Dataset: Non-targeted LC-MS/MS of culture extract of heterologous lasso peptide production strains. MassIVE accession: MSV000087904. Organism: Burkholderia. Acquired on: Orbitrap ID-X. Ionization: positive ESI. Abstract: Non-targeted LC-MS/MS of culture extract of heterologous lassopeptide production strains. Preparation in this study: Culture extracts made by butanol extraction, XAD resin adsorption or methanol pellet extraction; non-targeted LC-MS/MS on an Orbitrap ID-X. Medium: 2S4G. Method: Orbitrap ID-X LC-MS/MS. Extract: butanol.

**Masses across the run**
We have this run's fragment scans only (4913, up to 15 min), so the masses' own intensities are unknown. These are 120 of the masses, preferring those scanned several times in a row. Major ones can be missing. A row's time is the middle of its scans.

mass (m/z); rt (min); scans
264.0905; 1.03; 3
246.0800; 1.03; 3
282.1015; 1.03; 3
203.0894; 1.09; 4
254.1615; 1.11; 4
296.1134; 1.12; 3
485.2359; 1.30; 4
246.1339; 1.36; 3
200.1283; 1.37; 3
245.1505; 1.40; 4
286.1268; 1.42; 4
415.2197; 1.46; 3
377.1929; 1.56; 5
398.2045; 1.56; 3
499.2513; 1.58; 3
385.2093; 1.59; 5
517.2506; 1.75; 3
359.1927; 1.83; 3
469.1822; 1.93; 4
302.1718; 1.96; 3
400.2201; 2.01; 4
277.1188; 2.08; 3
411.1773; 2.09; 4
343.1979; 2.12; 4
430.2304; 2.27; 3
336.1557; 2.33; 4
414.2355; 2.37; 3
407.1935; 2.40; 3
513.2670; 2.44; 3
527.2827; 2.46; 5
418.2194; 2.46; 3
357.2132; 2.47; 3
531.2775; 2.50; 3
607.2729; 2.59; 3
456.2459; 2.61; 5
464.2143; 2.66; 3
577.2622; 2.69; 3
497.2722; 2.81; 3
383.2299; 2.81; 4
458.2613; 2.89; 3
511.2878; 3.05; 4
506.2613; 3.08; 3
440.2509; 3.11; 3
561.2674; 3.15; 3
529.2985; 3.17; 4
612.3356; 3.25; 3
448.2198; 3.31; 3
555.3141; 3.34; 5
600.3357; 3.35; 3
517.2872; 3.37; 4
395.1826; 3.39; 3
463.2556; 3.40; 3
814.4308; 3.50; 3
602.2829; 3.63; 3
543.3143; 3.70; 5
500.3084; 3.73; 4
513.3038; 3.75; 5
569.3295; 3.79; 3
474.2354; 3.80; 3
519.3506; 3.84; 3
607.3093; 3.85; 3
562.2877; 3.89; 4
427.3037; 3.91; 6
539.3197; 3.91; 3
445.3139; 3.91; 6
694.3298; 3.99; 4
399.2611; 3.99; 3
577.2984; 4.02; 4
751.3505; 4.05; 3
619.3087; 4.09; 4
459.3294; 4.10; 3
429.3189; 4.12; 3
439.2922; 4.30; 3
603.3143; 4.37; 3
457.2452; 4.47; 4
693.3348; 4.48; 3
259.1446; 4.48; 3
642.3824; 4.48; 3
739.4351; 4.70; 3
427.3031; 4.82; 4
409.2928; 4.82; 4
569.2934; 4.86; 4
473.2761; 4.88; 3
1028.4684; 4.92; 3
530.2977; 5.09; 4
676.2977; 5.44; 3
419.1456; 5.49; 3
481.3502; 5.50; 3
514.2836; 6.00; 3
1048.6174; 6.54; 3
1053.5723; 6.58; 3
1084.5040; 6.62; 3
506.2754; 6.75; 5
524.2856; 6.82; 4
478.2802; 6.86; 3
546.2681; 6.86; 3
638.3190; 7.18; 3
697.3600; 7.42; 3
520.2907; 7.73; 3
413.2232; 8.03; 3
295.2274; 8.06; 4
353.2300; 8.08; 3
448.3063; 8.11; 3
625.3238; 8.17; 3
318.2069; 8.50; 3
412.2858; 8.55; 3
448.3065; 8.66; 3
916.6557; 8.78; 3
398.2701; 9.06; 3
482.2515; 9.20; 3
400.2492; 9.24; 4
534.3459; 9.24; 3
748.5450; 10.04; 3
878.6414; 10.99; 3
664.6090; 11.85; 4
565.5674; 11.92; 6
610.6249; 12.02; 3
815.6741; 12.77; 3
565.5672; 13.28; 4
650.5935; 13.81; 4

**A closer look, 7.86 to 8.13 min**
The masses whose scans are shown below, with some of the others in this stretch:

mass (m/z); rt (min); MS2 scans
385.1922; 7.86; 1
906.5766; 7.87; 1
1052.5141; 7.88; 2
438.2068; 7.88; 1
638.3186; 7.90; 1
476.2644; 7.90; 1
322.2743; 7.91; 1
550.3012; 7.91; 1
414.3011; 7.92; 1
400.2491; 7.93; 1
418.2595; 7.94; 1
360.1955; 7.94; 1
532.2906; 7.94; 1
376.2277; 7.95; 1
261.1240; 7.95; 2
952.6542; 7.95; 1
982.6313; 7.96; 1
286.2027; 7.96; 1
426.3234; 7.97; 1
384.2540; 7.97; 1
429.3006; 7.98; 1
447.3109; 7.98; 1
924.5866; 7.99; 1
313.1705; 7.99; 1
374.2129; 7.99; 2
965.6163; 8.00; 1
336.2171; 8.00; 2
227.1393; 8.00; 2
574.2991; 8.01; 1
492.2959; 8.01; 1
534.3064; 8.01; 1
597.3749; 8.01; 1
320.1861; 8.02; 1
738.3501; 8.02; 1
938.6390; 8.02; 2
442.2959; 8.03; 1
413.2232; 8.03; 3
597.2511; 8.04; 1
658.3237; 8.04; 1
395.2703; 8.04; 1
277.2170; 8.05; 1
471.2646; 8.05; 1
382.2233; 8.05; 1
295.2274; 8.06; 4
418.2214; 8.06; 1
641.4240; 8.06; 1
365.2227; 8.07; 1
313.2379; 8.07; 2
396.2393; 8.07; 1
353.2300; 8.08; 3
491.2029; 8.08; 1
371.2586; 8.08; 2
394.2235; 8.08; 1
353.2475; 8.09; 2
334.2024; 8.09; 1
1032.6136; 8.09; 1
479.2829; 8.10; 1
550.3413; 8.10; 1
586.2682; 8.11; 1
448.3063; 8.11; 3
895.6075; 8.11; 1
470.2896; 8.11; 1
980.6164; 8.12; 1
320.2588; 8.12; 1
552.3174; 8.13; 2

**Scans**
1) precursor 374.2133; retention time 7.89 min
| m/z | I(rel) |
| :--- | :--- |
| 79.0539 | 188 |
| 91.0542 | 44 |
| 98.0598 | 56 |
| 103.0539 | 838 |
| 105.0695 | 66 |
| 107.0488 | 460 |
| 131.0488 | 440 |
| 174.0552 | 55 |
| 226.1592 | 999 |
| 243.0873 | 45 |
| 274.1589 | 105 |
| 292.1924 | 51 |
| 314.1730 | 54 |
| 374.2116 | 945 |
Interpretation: Composition C25H28NO2+; not identified further. (p = 0.99).
Peaks: 374.2116 = C25H28NO2+ (precursor) | 274.1589 = C20H20N+ | 226.1592 = C16H20N+ | 174.0552 = C10H8NO2+ | 131.0488 = C9H7O+ | 107.0488 = C7H7O+ | 105.0695 = C8H9+ | 103.0539 = C8H7+ | 98.0598 = C5H8NO+ | 91.0542 = C7H7+ | 79.0539 = C6H7+

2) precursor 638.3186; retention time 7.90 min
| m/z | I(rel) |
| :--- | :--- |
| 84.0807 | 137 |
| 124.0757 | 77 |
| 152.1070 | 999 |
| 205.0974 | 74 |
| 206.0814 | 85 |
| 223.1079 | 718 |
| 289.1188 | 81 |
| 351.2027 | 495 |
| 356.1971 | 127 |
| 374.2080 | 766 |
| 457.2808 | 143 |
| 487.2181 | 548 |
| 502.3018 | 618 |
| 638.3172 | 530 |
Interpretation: Ion C33H44N5O8+, likely [M+H]+ of C33H43N5O8; structure open. (p = 0.83).
Peaks: 638.3172 = C33H44N5O8+ (precursor) | 502.3018 = C26H40N5O5+ | 487.2181 = C24H31N4O7+ | 374.2080 = C20H28N3O4+ | 356.1971 = C20H26N3O3+ | 289.1188 = C15H17N2O4+ | 223.1079 = C11H15N2O3+ | 206.0814 = C11H12NO3+ | 205.0974 = C11H13N2O2+ | 152.1070 = C9H14NO+ | 124.0757 = C7H10NO+ | 84.0807 = C5H10N+

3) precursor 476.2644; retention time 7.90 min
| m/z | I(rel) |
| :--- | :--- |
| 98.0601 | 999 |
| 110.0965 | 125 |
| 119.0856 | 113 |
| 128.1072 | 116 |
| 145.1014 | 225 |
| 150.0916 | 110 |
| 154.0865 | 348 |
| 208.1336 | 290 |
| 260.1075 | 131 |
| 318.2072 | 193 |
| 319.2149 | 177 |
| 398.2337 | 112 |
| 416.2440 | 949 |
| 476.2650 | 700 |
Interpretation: Ion C26H38NO7+, likely [M+H]+ of C26H37NO7; structure open. (p = 0.73).
Peaks: 476.2650 = C26H38NO7+ (precursor) | 416.2440 = C24H34NO5+ | 398.2337 = C24H32NO4+ | 319.2149 = C19H29NO3+• | 318.2072 = C19H28NO3+ | 260.1075 = C18H14NO+ | 208.1336 = C12H18NO2+ | 154.0865 = C8H12NO2+ | 150.0916 = C9H12NO+ | 145.1014 = C11H13+ | 128.1072 = C7H14NO+ | 119.0856 = C9H11+ | 110.0965 = C7H12N+ | 98.0601 = C5H8NO+

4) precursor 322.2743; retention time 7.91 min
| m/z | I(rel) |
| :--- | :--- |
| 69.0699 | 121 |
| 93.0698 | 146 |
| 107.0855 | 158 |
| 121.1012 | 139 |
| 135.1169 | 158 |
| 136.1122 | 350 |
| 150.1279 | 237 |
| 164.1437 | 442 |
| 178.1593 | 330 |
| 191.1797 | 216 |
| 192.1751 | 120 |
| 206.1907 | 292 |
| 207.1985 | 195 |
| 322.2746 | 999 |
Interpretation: Ion C20H36NO2+, likely [M+H]+ of C20H35NO2; structure open. (p = 0.97). Likely class: Carboxylic acids and derivatives.
Peaks: 322.2746 = C20H36NO2+ (precursor) | 206.1907 = C14H24N+ | 192.1751 = C13H22N+ | 191.1797 = C14H23+ | 178.1593 = C12H20N+ | 164.1437 = C11H18N+ | 150.1279 = C10H16N+ | 136.1122 = C9H14N+ | 135.1169 = C10H15+ | 121.1012 = C9H13+ | 107.0855 = C8H11+ | 93.0698 = C7H9+ | 69.0699 = C5H9+

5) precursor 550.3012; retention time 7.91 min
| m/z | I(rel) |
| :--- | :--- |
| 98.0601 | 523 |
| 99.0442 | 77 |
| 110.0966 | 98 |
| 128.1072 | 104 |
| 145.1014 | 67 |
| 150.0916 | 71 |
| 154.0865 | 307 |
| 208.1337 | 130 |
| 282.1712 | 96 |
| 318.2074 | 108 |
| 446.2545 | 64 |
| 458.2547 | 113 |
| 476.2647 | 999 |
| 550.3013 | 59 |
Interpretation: Ion C29H44NO9+, likely [M+H]+ of C29H43NO9; structure open. (p = 0.90).
Peaks: 550.3013 = C29H44NO9+ (precursor) | 476.2647 = C26H38NO7+ | 458.2547 = C26H36NO6+ | 446.2545 = C25H36NO6+ | 318.2074 = C19H28NO3+ | 282.1712 = C15H24NO4+ | 208.1337 = C12H18NO2+ | 154.0865 = C8H12NO2+ | 150.0916 = C9H12NO+ | 145.1014 = C11H13+ | 128.1072 = C7H14NO+ | 110.0966 = C7H12N+ | 99.0442 = C5H7O2+ | 98.0601 = C5H8NO+
Structure candidates for C29H43NO9 [M+H]+, most likely first: 0.12 COC(=O)CC1CC2(CO2)C(O)C(C=CC(C)=CCC2OC(C)C(NC(=O)C=CC(C)OC(C)=O)CC2C)O1 | 0.08 CCC(=O)OC(C)C=CC(=O)NC1CC(C)C(CC=C(C)C=CC2OC(CC(=O)O)CC3(CO3)C2O)OC1C (in silico) | 0.04 COC1CC2(CO2)C(OC(C)=O)C(C=CC(C)=CCC2OC(C)C(NC(=O)C=CC(C)OC(C)=O)CC2C)O1 | 0.76 other

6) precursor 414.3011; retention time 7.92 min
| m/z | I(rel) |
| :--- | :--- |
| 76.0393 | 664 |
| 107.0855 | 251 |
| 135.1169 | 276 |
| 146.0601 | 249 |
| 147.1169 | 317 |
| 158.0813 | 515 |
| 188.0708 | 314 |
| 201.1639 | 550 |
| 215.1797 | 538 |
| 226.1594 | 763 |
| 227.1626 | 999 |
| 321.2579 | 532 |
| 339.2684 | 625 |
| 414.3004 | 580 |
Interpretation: Composition C26H40NO3+; not identified further. (p = 0.97).
Peaks: 414.3004 = C26H40NO3+ (precursor) | 339.2684 = C24H35O+ | 321.2579 = C24H33+ | 226.1594 = C16H20N+ | 215.1797 = C16H23+ | 201.1639 = C15H21+ | 188.0708 = C11H10NO2+ | 158.0813 = C7H12NO3+ | 147.1169 = C11H15+ | 146.0601 = C9H8NO+ | 135.1169 = C10H15+ | 107.0855 = C8H11+ | 76.0393 = C2H6NO2+
Structure candidates for C26H41NO4 [M+H-H2O]+, most likely first: 0.26 CC(CCC(=O)NCC(=O)O)C1CCC2C3CC=C4CC(O)CCC4(C)C3CCC12C | 0.74 other

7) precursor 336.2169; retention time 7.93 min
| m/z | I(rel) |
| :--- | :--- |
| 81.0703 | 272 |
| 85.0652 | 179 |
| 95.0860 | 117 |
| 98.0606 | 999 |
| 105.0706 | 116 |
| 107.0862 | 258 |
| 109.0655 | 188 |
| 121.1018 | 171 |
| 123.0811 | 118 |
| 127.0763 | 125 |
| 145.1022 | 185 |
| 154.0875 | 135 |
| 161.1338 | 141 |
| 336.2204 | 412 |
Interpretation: Ion C19H30NO4+, likely [M+H]+ of C19H29NO4; structure open. (p = 0.78).
Peaks: 336.2204 = C19H30NO4+ (precursor) | 127.0763 = C7H11O2+ | 123.0811 = C8H11O+ | 121.1018 = C9H13+ | 109.0655 = C7H9O+ | 107.0862 = C8H11+ | 105.0706 = C8H9+ | 98.0606 = C5H8NO+ | 95.0860 = C7H11+ | 85.0652 = C5H9O+ | 81.0703 = C6H9+

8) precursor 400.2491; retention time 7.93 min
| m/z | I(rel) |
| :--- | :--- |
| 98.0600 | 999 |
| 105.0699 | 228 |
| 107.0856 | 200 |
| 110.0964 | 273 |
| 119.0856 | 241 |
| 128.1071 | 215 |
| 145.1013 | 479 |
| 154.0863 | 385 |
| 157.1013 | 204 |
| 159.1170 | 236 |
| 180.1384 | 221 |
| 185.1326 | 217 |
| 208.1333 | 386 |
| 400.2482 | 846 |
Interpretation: Composition C24H34NO4+; not identified further. (p = 0.95).
Peaks: 400.2482 = C24H34NO4+ (precursor) | 208.1333 = C12H18NO2+ | 185.1326 = C14H17+ | 180.1384 = C11H18NO+ | 159.1170 = C12H15+ | 157.1013 = C12H13+ | 154.0863 = C8H12NO2+ | 145.1013 = C11H13+ | 128.1071 = C7H14NO+ | 119.0856 = C9H11+ | 110.0964 = C7H12N+ | 107.0856 = C8H11+ | 105.0699 = C8H9+ | 98.0600 = C5H8NO+

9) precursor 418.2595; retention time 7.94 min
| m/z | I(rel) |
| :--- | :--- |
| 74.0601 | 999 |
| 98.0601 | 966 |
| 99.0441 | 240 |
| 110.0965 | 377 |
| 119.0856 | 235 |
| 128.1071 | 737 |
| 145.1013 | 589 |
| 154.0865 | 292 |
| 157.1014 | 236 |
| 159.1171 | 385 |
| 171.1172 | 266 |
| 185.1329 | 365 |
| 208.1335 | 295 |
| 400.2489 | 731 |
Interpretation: Ion C24H36NO5+, likely [M+H]+ of C24H35NO5; structure open. (p = 0.84).
Peaks: 400.2489 = C24H34NO4+ | 208.1335 = C12H18NO2+ | 185.1329 = C14H17+ | 171.1172 = C13H15+ | 159.1171 = C12H15+ | 157.1014 = C12H13+ | 154.0865 = C8H12NO2+ | 145.1013 = C11H13+ | 128.1071 = C7H14NO+ | 119.0856 = C9H11+ | 110.0965 = C7H12N+ | 99.0441 = C5H7O2+ | 98.0601 = C5H8NO+ | 74.0601 = C3H8NO+
Structure candidates for C24H35NO5 [M+H]+, most likely first: 0.09 CC(C=CC1CC(C)=CC(=O)O1)=CCC1OC(C)C(NC(=O)C=CC(C)O)CC1C (in silico) | 0.09 CC(=O)C=CC(=O)NC1CC(C)C(CC=C(C)C=CC2CC3(CCO2)CO3)OC1C | 0.82 other

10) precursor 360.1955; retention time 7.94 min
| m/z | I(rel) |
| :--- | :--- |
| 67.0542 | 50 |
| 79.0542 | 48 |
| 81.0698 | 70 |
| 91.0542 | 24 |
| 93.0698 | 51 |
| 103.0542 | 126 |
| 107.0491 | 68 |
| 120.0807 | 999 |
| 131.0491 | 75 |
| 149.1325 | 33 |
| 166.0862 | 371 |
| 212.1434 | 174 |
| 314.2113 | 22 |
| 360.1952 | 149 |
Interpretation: Tentative composition C16H30N3O4S+. The call may need more than this one scan. (p = 0.61).
Peaks: 360.1952 = C16H30N3O4S+ (precursor) | 212.1434 = C15H18N+ | 166.0862 = C9H12NO2+ | 131.0491 = C9H7O+ | 120.0807 = C8H10N+ | 107.0491 = C7H7O+ | 103.0542 = C8H7+ | 93.0698 = C7H9+ | 81.0698 = C6H9+ | 79.0542 = C6H7+ | 67.0542 = C5H7+
Structure candidates for C16H29N3O4S [M+H]+, most likely first: 0.12 Met-Pro-Ile, CCC(C)C(NC(=O)C1CCCN1C(=O)C(N)CCSC)C(=O)O | 0.09 Met-Pro-Leu, CSCCC(N)C(=O)N1CCCC1C(=O)NC(CC(C)C)C(=O)O | 0.79 other

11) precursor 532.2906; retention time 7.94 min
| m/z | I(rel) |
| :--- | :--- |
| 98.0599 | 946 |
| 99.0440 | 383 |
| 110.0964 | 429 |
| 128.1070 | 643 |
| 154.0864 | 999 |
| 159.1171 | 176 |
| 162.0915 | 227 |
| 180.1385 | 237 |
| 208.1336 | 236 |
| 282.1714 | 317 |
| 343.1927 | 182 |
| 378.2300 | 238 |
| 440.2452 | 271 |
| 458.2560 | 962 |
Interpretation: Appears at about the same time as scan 5, and together they fit one molecule, C29H43NO9, as [M+H]+ there and [M+H-H2O]+ here. That would make the ion C29H42NO8+.
Peaks: 208.1336 = C12H18NO2+ | 180.1385 = C11H18NO+ | 162.0915 = C10H12NO+ | 159.1171 = C12H15+ | 154.0864 = C8H12NO2+ | 128.1070 = C7H14NO+ | 110.0964 = C7H12N+ | 99.0440 = C5H7O2+ | 98.0599 = C5H8NO+
Structure candidates for C29H43NO9 [M+H-H2O]+, most likely first: 0.04 COC(=O)CC1CC2(CO2)C(O)C(C=CC(C)=CCC2OC(C)C(NC(=O)C=CC(C)OC(C)=O)CC2C)O1 | 0.04 CC(=O)OC(C)C=CC(=O)NC1CC(C)C(CC=C(C)C=CC2OC(C)(O)CC3(CO3)C2OC(C)=O)OC1C (in silico) | 0.03 COC1CC2(CO2)C(OC(C)=O)C(C=CC(C)=CCC2OC(C)C(NC(=O)C=CC(C)OC(C)=O)CC2C)O1 | 0.89 other

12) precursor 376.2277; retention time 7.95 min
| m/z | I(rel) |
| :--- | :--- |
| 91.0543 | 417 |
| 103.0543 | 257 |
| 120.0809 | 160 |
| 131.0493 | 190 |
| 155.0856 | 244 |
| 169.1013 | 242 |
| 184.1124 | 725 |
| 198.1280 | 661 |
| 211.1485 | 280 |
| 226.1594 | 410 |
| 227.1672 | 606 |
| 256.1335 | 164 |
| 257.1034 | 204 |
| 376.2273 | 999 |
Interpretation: Tentative composition C25H30NO2+. (p = 0.78).
Peaks: 376.2273 = C25H30NO2+ (precursor) | 256.1335 = C16H18NO2+ | 227.1672 = C16H21N+• | 226.1594 = C16H20N+ | 211.1485 = C16H19+ | 198.1280 = C14H16N+ | 184.1124 = C13H14N+ | 169.1013 = C13H13+ | 155.0856 = C12H11+ | 131.0493 = C9H7O+ | 120.0809 = C8H10N+ | 103.0543 = C8H7+ | 91.0543 = C7H7+

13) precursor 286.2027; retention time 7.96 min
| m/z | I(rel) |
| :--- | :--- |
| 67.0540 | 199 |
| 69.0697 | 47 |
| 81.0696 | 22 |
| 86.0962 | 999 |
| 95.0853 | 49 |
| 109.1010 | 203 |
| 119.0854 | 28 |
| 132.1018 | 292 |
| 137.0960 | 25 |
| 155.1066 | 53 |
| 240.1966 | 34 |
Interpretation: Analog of 3-hydroxydecanoyl leucine (CCCCCCCC(O)CC(=O)NC(CC(C)C)C(=O)O); mass difference -16.0313, -CH4. Formula C15H27NO4, [M+H]+. The link is tentative.
Peaks: 240.1966 = C14H26NO2+ | 137.0960 = C9H13O+ | 132.1018 = C6H14NO2+ | 119.0854 = C9H11+ | 109.1010 = C8H13+ | 95.0853 = C7H11+ | 86.0962 = C5H12N+ | 81.0696 = C6H9+ | 69.0697 = C5H9+ | 67.0540 = C5H7+

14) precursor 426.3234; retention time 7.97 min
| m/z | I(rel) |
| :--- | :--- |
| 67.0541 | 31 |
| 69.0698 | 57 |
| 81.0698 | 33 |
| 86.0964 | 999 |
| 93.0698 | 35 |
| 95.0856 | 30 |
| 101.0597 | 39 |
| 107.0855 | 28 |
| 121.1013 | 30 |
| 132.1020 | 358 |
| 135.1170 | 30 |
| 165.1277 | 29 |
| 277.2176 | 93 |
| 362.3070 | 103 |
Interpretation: Ion C24H44NO5+, likely [M+H]+ of C24H43NO5; structure open. (p = 0.75). Likely class: Carboxylic acids and derivatives.
Peaks: 362.3070 = C23H40NO2+ | 132.1020 = C6H14NO2+ | 86.0964 = C5H12N+ | 69.0698 = C5H9+

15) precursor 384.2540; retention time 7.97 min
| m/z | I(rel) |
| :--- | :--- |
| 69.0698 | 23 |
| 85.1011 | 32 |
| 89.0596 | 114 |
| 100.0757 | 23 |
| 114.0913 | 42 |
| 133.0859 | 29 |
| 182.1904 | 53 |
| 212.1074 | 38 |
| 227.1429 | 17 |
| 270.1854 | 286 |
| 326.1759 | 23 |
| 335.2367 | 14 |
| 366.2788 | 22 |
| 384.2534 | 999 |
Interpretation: Tentative composition C24H34NO3+. (p = 0.89).
Peaks: 384.2534 = C24H34NO3+ (precursor) | 326.1759 = C20H24NO3+ | 270.1854 = C18H24NO+ | 227.1429 = C16H19O+ | 212.1074 = C14H14NO+ | 182.1904 = C12H24N+ | 114.0913 = C6H12NO+ | 100.0757 = C5H10NO+ | 85.1011 = C6H13+ | 69.0698 = C5H9+

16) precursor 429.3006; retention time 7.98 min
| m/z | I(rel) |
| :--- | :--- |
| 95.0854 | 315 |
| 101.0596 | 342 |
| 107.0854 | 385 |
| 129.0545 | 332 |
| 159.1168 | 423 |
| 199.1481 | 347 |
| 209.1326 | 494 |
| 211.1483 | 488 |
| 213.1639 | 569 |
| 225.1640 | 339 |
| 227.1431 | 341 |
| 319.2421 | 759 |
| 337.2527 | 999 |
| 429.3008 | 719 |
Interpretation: Composition C27H41O4+; not identified further. (p = 0.96).
Peaks: 429.3008 = C27H41O4+ (precursor) | 337.2527 = C24H33O+ | 319.2421 = C24H31+ | 227.1431 = C16H19O+ | 225.1640 = C17H21+ | 213.1639 = C16H21+ | 211.1483 = C16H19+ | 209.1326 = C16H17+ | 199.1481 = C15H19+ | 159.1168 = C12H15+ | 129.0545 = C6H9O3+ | 107.0854 = C8H11+ | 101.0596 = C5H9O2+ | 95.0854 = C7H11+

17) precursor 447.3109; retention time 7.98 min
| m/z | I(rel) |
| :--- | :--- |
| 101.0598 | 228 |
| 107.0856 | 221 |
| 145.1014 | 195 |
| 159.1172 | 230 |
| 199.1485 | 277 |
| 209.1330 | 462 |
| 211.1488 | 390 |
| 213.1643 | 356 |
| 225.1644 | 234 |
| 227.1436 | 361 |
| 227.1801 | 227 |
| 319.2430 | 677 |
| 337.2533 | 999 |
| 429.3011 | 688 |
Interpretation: Composition C27H43O5+; not identified further. (p = 0.99).
Peaks: 429.3011 = C27H41O4+ | 337.2533 = C24H33O+ | 319.2430 = C24H31+ | 227.1801 = C17H23+ | 227.1436 = C16H19O+ | 225.1644 = C17H21+ | 213.1643 = C16H21+ | 211.1488 = C16H19+ | 209.1330 = C16H17+ | 199.1485 = C15H19+ | 159.1172 = C12H15+ | 145.1014 = C11H13+ | 107.0856 = C8H11+ | 101.0598 = C5H9O2+

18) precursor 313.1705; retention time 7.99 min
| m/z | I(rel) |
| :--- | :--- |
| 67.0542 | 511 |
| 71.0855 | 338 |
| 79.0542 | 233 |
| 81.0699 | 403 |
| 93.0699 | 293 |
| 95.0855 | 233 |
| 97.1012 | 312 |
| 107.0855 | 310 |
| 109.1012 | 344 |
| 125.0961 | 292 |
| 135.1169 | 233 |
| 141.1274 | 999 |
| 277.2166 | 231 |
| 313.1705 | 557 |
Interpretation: By mass alone: 135.1169 C10H15+, 109.1012 C8H13+, 107.0855 C8H11+, 97.1012 C7H13+, 95.0855 C7H11+, 93.0699 C7H9+, 81.0699 C6H9+, 79.0542 C6H7+, 71.0855 C5H11+, 67.0542 C5H7+.

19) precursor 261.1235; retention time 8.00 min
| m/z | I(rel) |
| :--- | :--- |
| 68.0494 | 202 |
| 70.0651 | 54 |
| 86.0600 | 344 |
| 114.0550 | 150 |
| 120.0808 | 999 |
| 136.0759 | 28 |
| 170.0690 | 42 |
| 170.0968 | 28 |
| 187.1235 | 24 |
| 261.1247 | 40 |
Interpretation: Ion C14H17N2O3+, likely [M+H]+ of C14H16N2O3; structure open. (p = 0.92). Likely class: Carboxylic acids and derivatives.
Peaks: 261.1247 = C14H17N2O3+ (precursor) | 120.0808 = C8H10N+ | 114.0550 = C5H8NO2+ | 86.0600 = C4H8NO+ | 70.0651 = C4H8N+ | 68.0494 = C4H6N+

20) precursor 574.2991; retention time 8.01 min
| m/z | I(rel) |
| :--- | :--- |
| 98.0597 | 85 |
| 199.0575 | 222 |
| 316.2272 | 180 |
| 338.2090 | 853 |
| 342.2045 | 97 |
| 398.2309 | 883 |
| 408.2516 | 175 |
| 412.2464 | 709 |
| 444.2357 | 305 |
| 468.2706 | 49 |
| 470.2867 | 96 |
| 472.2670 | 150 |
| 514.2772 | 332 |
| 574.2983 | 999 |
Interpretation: Ion C29H45NNaO9+, likely [M+Na]+ of C29H45NO9; structure open. (p = 1.00).
Peaks: 574.2983 = C29H45NNaO9+ (precursor) | 514.2772 = C27H41NNaO7+ | 472.2670 = C25H39NNaO6+ | 470.2867 = C26H41NNaO5+ | 468.2706 = C26H39NNaO5+ | 444.2357 = C23H35NNaO6+ | 412.2464 = C23H35NNaO4+ | 408.2516 = C24H35NNaO3+ | 398.2309 = C22H33NNaO4+ | 342.2045 = C19H29NNaO3+ | 338.2090 = C20H29NNaO2+ | 316.2272 = C20H30NO2+ | 199.0575 = C7H12NaO5+ | 98.0597 = C5H8NO+

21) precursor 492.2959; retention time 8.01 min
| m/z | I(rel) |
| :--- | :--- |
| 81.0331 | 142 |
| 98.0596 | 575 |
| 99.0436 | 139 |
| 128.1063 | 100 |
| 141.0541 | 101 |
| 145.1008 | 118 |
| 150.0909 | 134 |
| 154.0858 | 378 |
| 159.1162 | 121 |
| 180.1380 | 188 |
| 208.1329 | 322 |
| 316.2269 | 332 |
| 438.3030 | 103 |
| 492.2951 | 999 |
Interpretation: Composition C27H42NO7+; not identified further. (p = 1.00).
Peaks: 492.2951 = C27H42NO7+ (precursor) | 316.2269 = C20H30NO2+ | 208.1329 = C12H18NO2+ | 180.1380 = C11H18NO+ | 159.1162 = C12H15+ | 154.0858 = C8H12NO2+ | 150.0909 = C9H12NO+ | 145.1008 = C11H13+ | 141.0541 = C7H9O3+ | 128.1063 = C7H14NO+ | 99.0436 = C5H7O2+ | 98.0596 = C5H8NO+ | 81.0331 = C5H5O+

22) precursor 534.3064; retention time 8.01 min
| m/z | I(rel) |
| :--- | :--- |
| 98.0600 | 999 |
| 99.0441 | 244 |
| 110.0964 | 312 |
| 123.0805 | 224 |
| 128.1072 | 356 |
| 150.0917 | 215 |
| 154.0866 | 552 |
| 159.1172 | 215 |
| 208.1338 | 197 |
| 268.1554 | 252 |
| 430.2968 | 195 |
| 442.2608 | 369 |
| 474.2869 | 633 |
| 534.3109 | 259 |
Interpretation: [M+H]+ of C29H43NO8; a weak lead is CC(=O)OC(C)C=CC(=O)NC1CC(C)C(CC=C(C)C=CC2OC(CC(=O)O)CC3(CO3)C2C)OC1C or something close to it. (p = 0.50).
Peaks: 534.3109 = C29H44NO8+ (precursor) | 474.2869 = C27H40NO6+ | 442.2608 = C26H36NO5+ | 430.2968 = C26H40NO4+ | 268.1554 = C14H22NO4+ | 208.1338 = C12H18NO2+ | 159.1172 = C12H15+ | 154.0866 = C8H12NO2+ | 150.0917 = C9H12NO+ | 128.1072 = C7H14NO+ | 123.0805 = C8H11O+ | 110.0964 = C7H12N+ | 99.0441 = C5H7O2+ | 98.0600 = C5H8NO+

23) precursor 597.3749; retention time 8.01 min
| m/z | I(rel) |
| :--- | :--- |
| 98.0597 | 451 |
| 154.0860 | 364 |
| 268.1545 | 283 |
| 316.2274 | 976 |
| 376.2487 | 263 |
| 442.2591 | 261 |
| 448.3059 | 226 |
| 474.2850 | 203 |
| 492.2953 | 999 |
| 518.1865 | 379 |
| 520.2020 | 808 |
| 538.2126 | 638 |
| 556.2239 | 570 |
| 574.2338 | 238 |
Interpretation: By mass alone: 154.0860 C8H12NO2+.

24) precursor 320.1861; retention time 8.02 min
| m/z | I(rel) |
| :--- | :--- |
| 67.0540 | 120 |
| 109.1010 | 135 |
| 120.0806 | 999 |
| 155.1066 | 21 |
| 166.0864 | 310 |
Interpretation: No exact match. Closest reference: 3-hydroxynonanoyl phenylalanine, CCCCCCC(O)CC(=O)NC(Cc1ccccc1)C(=O)O ([M+H]+ 322.2013), shifted by -2.0157 (-H2). Ion C18H26NO4+, neutral C18H25NO4. Most simply two fewer hydrogens (one more ring or double bond), position undetermined. The scaffold is a hypothesis.
Peaks: 166.0864 = C9H12NO2+ | 120.0806 = C8H10N+ | 109.1010 = C8H13+ | 67.0540 = C5H7+

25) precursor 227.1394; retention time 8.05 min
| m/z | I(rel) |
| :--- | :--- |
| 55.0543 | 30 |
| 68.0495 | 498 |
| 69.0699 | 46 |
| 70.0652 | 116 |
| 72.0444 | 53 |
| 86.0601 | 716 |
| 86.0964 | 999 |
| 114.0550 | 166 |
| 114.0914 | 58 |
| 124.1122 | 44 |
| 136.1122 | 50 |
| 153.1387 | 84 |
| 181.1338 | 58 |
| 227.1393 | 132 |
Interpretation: Level 3: C11H18N2O3 | [M+H]+ | cyclo(L-Leu-L-4-Hyp) or isomer | N1C(=O)C2CC(O)CN2C(=O)C1CC(C)C.
Peaks: 227.1393 = C11H19N2O3+ (precursor) | 181.1338 = C10H17N2O+ | 153.1387 = C9H17N2+ | 136.1122 = C9H14N+ | 124.1122 = C8H14N+ | 114.0914 = C6H12NO+ | 114.0550 = C5H8NO2+ | 86.0964 = C5H12N+ | 86.0601 = C4H8NO+ | 72.0444 = C3H6NO+ | 70.0652 = C4H8N+ | 69.0699 = C5H9+ | 68.0495 = C4H6N+

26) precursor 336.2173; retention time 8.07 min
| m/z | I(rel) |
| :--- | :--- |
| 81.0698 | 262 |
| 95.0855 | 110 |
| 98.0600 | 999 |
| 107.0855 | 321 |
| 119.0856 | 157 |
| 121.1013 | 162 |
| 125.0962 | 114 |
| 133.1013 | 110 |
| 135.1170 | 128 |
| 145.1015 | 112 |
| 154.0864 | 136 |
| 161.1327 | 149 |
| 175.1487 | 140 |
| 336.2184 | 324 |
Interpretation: Composition C19H30NO4+; not identified further. (p = 0.98).
Peaks: 336.2184 = C19H30NO4+ (precursor) | 175.1487 = C13H19+ | 161.1327 = C12H17+ | 154.0864 = C8H12NO2+ | 145.1015 = C11H13+ | 135.1170 = C10H15+ | 133.1013 = C10H13+ | 125.0962 = C8H13O+ | 121.1013 = C9H13+ | 119.0856 = C9H11+ | 107.0855 = C8H11+ | 98.0600 = C5H8NO+ | 95.0855 = C7H11+ | 81.0698 = C6H9+

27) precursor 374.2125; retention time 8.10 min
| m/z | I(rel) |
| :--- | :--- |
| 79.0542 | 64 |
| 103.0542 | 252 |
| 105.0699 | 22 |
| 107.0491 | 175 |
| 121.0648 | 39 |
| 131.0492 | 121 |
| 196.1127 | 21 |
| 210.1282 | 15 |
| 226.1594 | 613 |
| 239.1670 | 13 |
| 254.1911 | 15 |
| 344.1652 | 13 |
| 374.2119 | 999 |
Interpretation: Composition C25H28NO2+; not identified further. (p = 0.99).
Peaks: 374.2119 = C25H28NO2+ (precursor) | 226.1594 = C16H20N+ | 131.0492 = C9H7O+ | 121.0648 = C8H9O+ | 107.0491 = C7H7O+ | 103.0542 = C8H7+ | 79.0542 = C6H7+

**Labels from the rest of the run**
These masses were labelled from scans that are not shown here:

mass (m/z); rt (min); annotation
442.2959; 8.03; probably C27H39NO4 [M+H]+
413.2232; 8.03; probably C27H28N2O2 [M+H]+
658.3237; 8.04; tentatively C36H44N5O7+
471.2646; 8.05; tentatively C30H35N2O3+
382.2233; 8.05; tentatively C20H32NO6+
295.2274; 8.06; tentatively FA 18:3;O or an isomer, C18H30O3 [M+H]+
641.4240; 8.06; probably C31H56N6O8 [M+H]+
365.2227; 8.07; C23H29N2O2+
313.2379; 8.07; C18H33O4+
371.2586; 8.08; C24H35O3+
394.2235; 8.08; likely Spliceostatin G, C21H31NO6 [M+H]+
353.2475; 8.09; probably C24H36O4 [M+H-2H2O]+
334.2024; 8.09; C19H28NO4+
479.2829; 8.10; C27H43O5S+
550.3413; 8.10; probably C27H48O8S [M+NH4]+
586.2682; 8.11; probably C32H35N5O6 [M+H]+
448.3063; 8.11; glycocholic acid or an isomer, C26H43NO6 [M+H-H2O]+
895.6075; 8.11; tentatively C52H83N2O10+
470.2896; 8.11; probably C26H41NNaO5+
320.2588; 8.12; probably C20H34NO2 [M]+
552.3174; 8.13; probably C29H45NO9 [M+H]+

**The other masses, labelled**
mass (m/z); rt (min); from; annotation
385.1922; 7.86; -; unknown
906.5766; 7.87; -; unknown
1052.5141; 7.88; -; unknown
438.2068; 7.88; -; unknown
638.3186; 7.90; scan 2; probably C33H43N5O8 [M+H]+
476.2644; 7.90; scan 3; probably C26H37NO7 [M+H]+
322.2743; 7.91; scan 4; probably C20H35NO2 [M+H]+
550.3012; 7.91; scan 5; probably C29H43NO9 [M+H]+
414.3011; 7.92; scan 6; C26H40NO3+
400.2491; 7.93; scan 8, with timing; probably [M+H-H2O]+ of the molecule that gives 418.2595 (C24H35NO5)
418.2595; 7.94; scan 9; probably C24H35NO5 [M+H]+
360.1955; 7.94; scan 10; tentatively C16H30N3O4S+
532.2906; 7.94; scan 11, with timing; probably [M+H-H2O]+ of the molecule that gives 550.3012 (C29H43NO9)
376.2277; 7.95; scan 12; tentatively C25H30NO2+
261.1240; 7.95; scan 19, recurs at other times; probably C14H16N2O3 [M+H]+ (perhaps background, or a peak's tail)
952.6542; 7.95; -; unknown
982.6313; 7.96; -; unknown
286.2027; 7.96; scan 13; probably C15H27NO4 [M+H]+
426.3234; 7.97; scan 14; probably C24H43NO5 [M+H]+
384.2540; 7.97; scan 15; tentatively C24H34NO3+
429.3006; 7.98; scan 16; C27H41O4+
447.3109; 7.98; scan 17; C27H43O5+
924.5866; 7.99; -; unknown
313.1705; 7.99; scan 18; unknown
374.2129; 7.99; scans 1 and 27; C25H28NO2+
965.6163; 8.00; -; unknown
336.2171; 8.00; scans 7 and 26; probably C19H29NO4 [M+H]+
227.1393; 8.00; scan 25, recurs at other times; tentatively cyclo(L-Leu-L-4-Hyp) or an isomer, C11H18N2O3 [M+H]+ (perhaps background, or a peak's tail)
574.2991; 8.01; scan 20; probably C29H45NO9 [M+Na]+
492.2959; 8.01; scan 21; C27H42NO7+
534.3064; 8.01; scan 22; tentatively CC(=O)OC(C)C=CC(=O)NC1CC(C)C(CC=C(C)C=CC2OC(CC(=O)O)CC3(CO3)C2C)OC1C or an isomer, C29H43NO8 [M+H]+
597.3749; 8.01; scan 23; unknown
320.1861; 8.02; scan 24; probably C18H25NO4 [M+H]+
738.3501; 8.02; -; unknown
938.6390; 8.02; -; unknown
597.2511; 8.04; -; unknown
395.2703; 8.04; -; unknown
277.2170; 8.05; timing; probably [M+H-H2O]+ of the molecule that gives 295.2274 (tentatively FA 18:3;O or an isomer)
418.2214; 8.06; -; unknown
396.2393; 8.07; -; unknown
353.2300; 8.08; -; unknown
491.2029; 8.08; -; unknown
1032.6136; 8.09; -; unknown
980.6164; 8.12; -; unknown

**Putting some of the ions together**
- At 7.91 min, 2 masses probably come from one molecule, C29H43NO9: 550.3012 [M+H]+ and 532.2906 [M+H-H2O]+.
- At 7.94 min, 2 masses probably come from one molecule, C24H35NO5: 418.2595 [M+H]+ and 400.2491 [M+H-H2O]+.
- At 8.06 min, 2 masses probably come from one molecule, tentatively FA 18:3;O or an isomer (C18H30O3): 295.2274 [M+H]+ and 277.2170 [M+H-H2O]+.